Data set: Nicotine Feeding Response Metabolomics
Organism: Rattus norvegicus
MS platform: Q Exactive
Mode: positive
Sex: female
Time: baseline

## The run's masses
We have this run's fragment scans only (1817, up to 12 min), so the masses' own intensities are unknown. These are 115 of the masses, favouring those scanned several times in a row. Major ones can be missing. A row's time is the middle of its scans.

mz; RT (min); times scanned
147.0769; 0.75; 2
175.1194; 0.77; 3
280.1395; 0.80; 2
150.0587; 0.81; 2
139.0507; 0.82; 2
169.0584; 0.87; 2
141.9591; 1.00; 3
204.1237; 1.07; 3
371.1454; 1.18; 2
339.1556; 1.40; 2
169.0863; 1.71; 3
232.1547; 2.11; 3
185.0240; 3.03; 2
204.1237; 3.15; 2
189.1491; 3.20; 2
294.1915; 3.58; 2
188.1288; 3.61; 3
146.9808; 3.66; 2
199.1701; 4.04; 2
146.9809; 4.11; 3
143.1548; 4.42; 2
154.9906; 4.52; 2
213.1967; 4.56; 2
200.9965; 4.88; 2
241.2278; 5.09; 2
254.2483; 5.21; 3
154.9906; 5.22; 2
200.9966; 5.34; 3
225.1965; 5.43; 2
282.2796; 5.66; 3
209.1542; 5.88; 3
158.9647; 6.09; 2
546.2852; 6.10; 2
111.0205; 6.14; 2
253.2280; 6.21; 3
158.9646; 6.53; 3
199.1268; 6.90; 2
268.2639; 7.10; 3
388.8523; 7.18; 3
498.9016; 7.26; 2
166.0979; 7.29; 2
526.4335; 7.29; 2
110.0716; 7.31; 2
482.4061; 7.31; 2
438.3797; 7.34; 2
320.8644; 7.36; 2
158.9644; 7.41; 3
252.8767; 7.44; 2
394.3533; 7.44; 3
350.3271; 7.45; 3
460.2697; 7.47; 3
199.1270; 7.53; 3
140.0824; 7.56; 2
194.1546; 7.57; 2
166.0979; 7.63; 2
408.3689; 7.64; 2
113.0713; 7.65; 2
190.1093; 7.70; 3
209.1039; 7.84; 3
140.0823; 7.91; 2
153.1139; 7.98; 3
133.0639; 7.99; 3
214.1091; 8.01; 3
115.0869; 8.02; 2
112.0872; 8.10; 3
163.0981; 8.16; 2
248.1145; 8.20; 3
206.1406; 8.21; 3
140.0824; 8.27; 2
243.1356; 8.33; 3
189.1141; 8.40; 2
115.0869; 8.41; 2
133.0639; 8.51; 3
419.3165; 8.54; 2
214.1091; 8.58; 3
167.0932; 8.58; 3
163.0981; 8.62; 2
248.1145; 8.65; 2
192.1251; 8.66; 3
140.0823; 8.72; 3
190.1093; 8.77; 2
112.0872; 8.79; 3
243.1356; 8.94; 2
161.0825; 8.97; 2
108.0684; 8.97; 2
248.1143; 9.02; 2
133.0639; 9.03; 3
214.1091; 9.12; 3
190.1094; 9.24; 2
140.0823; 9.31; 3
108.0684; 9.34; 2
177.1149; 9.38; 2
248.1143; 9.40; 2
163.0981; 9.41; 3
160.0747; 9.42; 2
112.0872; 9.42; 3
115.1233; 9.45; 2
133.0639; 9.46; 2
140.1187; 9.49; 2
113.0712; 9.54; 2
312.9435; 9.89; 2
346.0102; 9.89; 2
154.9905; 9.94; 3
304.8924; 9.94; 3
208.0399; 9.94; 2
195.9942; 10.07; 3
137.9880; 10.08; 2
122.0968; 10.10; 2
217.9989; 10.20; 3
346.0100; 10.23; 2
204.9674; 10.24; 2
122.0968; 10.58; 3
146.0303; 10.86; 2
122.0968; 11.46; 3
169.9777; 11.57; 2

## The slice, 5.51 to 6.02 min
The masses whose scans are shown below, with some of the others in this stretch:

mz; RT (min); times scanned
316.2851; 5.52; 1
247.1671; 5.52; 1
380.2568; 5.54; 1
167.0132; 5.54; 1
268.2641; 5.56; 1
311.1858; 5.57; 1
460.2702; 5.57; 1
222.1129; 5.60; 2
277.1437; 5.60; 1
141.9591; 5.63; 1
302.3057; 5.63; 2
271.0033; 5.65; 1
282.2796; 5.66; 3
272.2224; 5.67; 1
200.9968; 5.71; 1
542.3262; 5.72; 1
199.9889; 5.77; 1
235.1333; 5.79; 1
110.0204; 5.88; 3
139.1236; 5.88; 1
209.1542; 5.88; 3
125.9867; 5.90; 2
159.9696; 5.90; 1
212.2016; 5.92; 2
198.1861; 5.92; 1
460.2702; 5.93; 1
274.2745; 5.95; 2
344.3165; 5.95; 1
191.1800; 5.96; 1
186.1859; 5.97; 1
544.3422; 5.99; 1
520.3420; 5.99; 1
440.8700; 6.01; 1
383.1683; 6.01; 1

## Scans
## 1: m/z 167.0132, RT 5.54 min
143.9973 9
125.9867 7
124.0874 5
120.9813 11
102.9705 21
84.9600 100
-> Likely inorganic or metal-containing ion.

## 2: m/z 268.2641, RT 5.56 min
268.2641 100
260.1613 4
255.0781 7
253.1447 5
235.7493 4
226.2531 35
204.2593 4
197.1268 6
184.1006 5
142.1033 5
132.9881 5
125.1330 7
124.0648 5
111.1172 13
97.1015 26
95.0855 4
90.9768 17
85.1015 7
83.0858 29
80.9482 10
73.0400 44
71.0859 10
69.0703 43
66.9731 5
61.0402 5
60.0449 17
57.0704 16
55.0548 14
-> Ion formula probably C17H34NO+. This spectrum alone may not be enough to confirm it.
Fragment ions: 55.0548: C4H7+; 57.0704: C4H9+; 60.0449: C2H6NO+; 69.0703: C5H9+; 71.0859: C5H11+; 83.0858: C6H11+; 85.1015: C6H13+; 95.0855: C7H11+; 97.1015: C7H13+; 111.1172: C8H15+; 125.1330: C9H17+; 226.2531: C15H32N+; 268.2641: precursor

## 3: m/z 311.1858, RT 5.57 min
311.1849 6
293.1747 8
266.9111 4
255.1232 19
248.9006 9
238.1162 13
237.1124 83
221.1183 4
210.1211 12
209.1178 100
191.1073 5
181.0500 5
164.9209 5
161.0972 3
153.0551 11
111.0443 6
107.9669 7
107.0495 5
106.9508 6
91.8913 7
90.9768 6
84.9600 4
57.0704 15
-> Likely formula C17H26O5 ([M+H]+, ion C17H27O5+).
Fragment ions: 57.0704: C4H9+; 107.0495: C7H7O+; 111.0443: C6H7O2+; 153.0551: C8H9O3+; 181.0500: C9H9O4+; 191.1073: C12H15O2+; 209.1178: C12H17O3+; 221.1183: C13H17O3+; 237.1124: C13H17O4+; 255.1232: C13H19O5+; 293.1747: C17H25O4+; 311.1849: precursor

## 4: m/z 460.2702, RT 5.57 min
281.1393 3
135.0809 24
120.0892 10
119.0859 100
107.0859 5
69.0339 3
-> Ranked ion formulas (unconfirmed): C26H38NO6+ 0.58. Assuming C26H38NO6+: assigned ions: 135.0809 C9H11O+, 119.0859 C9H11+, 107.0859 C8H11+. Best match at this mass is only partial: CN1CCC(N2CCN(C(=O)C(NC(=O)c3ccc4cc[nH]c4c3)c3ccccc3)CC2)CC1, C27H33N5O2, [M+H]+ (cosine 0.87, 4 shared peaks).

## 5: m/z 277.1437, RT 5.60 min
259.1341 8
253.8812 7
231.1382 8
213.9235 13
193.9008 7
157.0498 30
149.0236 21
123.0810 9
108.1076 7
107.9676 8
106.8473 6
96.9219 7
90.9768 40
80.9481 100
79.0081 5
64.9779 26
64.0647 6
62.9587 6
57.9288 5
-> The ion is C16H21O4+. A better scan would help confirm this. Much of the strong signal is not assigned to this ion.

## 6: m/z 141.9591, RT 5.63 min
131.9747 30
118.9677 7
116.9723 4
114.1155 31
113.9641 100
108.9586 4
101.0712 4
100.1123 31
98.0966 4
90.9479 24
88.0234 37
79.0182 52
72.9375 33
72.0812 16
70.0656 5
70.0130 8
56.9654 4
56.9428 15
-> Likely inorganic or metal-containing ion.

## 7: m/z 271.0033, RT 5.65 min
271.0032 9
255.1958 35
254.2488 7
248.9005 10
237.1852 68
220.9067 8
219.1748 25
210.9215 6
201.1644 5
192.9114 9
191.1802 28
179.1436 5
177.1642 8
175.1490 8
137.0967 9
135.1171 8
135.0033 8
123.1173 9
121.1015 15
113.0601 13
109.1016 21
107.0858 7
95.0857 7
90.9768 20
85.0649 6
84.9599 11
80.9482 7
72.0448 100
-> Ion formula probably C10H11N2OS3+. A better scan would help confirm this. Much of the strong signal is not assigned to this ion.

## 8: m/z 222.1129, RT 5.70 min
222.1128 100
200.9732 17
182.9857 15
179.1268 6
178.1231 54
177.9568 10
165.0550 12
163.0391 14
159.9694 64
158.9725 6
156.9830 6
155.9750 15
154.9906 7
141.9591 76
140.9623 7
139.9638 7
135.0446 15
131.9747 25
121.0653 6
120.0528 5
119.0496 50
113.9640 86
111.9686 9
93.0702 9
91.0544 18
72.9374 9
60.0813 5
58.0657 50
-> Ion formula probably C12H16NO3+.

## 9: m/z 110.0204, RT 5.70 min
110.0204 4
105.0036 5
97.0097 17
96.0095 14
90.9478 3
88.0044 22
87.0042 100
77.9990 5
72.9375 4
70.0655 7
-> Likely inorganic or metal-containing ion. A better scan would help confirm this.

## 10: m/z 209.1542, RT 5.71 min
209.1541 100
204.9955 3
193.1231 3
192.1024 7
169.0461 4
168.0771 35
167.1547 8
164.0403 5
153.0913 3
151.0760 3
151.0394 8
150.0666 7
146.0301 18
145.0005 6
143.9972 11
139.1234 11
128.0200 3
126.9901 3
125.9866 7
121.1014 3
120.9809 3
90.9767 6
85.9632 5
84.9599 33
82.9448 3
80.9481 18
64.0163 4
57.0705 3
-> Ion formula probably C13H21O2+. This spectrum alone may not be enough to confirm it. Much of the strong signal is not assigned to this ion.

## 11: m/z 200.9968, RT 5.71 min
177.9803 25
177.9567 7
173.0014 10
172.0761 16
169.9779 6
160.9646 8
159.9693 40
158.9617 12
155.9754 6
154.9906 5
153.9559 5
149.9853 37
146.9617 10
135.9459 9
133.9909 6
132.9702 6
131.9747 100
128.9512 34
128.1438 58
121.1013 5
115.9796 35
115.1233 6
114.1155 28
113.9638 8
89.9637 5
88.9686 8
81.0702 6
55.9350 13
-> Likely inorganic or metal-containing ion.

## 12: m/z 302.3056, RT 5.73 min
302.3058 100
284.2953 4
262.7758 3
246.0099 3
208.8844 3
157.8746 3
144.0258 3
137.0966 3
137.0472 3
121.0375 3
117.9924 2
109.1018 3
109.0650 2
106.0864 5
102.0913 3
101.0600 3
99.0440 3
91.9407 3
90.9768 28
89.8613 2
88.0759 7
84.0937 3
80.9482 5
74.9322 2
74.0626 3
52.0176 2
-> Ion formula probably C18H40NO2+.

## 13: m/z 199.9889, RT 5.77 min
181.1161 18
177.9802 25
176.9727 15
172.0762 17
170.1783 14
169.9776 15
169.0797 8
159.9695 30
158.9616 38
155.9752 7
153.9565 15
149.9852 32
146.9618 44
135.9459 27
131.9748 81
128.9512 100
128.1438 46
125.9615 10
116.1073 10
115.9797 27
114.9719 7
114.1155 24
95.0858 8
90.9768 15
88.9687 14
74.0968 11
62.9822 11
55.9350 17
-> Likely inorganic or metal-containing ion.

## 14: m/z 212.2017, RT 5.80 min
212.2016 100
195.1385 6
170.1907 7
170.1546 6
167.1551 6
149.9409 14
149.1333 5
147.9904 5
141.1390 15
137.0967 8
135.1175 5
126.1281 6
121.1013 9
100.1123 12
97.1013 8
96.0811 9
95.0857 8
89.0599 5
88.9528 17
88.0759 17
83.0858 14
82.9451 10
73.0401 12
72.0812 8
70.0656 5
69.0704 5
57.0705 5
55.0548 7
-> Likely formula C13H25NO ([M+H]+, ion C13H26NO+).
Fragment ions: 55.0548: C4H7+; 57.0705: C4H9+; 69.0704: C5H9+; 70.0656: C4H8N+; 72.0812: C4H10N+; 83.0858: C6H11+; 88.0759: C4H10NO+; 95.0857: C7H11+; 96.0811: C6H10N+; 97.1013: C7H13+; 100.1123: C6H14N+; 126.1281: C8H16N+; 135.1175: C10H15+; 149.1333: C11H17+; 170.1546: C10H20NO+; 170.1907: C11H24N+; 212.2016: precursor

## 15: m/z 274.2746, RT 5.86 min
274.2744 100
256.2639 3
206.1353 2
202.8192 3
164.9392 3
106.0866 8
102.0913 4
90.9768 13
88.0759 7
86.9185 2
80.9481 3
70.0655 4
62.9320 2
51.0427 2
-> The ion is C16H36NO2+.

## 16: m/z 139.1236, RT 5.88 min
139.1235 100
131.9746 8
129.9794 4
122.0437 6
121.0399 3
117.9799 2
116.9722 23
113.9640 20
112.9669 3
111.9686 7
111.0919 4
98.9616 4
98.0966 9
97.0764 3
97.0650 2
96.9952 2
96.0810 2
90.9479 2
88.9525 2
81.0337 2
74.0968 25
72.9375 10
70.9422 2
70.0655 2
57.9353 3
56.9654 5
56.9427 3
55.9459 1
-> Ion formula probably C8H15N2+. This spectrum alone may not be enough to confirm it.

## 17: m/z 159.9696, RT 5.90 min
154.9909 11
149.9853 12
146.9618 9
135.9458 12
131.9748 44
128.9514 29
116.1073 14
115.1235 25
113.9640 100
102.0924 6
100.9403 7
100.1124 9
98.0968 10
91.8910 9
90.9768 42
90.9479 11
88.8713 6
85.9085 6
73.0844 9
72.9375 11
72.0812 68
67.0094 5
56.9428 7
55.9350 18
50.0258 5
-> Likely inorganic or metal-containing ion.

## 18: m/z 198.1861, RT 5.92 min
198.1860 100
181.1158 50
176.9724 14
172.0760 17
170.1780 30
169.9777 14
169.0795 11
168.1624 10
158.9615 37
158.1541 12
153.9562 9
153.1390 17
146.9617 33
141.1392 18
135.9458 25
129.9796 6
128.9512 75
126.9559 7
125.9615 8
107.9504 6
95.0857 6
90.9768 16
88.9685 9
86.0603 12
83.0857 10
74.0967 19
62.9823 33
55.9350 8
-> Ion formula probably C12H24NO+. This spectrum alone may not be enough to confirm it. Much of the strong signal is not assigned to this ion.

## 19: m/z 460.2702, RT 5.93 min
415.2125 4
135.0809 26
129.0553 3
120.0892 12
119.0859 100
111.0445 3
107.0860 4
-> By mass alone: 135.0809 C9H11O+, 119.0859 C9H11+. No confident formula. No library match.

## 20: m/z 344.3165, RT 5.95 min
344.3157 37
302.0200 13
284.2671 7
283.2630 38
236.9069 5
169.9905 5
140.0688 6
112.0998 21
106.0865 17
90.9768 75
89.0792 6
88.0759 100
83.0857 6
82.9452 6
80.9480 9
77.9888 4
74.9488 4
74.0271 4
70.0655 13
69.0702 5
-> Tentatively N,N-bis(2-hydroxyethyl)hexadecanamide, CCCCCCCCCCCCCCCC(=O)N(CCO)CCO or a related isomer (C20H41NO3, [M+H]+). Likely class: Fatty Acyls.
Fragment ions: 69.0702: C5H9+; 70.0655: C4H8N+; 83.0857: C6H11+; 88.0759: C4H10NO+; 106.0865: C4H12NO2+; 283.2630: C18H35O2+; 344.3157: precursor

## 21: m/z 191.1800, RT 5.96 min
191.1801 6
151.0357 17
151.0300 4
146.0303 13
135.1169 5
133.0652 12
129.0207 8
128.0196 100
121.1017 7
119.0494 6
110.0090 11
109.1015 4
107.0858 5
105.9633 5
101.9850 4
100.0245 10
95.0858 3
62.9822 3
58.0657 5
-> Ion formula probably C14H23+. A better scan would help confirm this. Much of the strong signal is not assigned to this ion.

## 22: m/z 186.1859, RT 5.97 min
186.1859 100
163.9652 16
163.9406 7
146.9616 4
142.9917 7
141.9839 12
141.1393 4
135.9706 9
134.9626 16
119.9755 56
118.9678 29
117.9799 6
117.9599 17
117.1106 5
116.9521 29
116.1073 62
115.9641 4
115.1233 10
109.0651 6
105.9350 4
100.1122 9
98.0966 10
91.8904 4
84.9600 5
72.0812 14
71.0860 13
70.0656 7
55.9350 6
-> Likely formula C11H23NO ([M+H]+, ion C11H24NO+).

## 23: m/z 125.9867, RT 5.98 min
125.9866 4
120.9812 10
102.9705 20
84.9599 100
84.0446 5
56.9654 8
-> Probably not a sample metabolite as such: calcium adduct ion, CaC3H4NO2+.

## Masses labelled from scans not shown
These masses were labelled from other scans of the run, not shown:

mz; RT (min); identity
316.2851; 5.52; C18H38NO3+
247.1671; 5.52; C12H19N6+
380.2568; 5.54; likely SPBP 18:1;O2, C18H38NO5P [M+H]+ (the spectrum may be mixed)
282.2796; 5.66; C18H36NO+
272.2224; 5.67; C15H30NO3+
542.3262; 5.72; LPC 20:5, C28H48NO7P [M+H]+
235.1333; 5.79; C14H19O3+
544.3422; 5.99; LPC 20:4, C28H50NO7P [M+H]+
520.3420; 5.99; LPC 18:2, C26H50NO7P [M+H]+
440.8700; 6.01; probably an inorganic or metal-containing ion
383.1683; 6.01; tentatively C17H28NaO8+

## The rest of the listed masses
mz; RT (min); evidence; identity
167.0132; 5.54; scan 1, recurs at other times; probably an inorganic or metal-containing ion (perhaps background, or a peak's tail)
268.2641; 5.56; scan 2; tentatively C17H34NO+
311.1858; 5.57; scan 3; probably C17H26O5 [M+H]+
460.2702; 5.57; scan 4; unlabelled
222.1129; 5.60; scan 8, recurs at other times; tentatively C12H16NO3+ (perhaps background, or a peak's tail)
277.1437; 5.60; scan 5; probably C16H21O4+ (the spectrum may be mixed)
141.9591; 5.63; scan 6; probably an inorganic or metal-containing ion
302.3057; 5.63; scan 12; tentatively C18H40NO2+
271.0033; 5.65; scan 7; tentatively C10H11N2OS3+ (the spectrum may be mixed)
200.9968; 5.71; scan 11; probably an inorganic or metal-containing ion
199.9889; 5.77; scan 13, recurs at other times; probably an inorganic or metal-containing ion (perhaps background, or a peak's tail)
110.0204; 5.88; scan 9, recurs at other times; probably an inorganic or metal-containing ion (perhaps background, or a peak's tail)
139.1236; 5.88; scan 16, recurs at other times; tentatively C8H15N2+ (perhaps background, or a peak's tail)
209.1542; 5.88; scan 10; tentatively C13H21O2+ (the spectrum may be mixed)
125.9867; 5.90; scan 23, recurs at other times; probably a calcium adduct ion (perhaps background, or a peak's tail)
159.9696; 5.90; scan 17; probably an inorganic or metal-containing ion
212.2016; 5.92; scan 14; probably C13H25NO [M+H]+
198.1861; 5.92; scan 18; tentatively C12H24NO+ (the spectrum may be mixed)
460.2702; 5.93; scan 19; unlabelled
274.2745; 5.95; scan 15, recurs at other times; probably C16H36NO2+ (perhaps background, or a peak's tail)
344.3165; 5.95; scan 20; tentatively N,N-bis(2-hydroxyethyl)hexadecanamide or an isomer, C20H41NO3 [M+H]+, usually a lab contaminant
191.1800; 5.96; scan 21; tentatively C14H23+ (the spectrum may be mixed)
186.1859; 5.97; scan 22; probably C11H23NO [M+H]+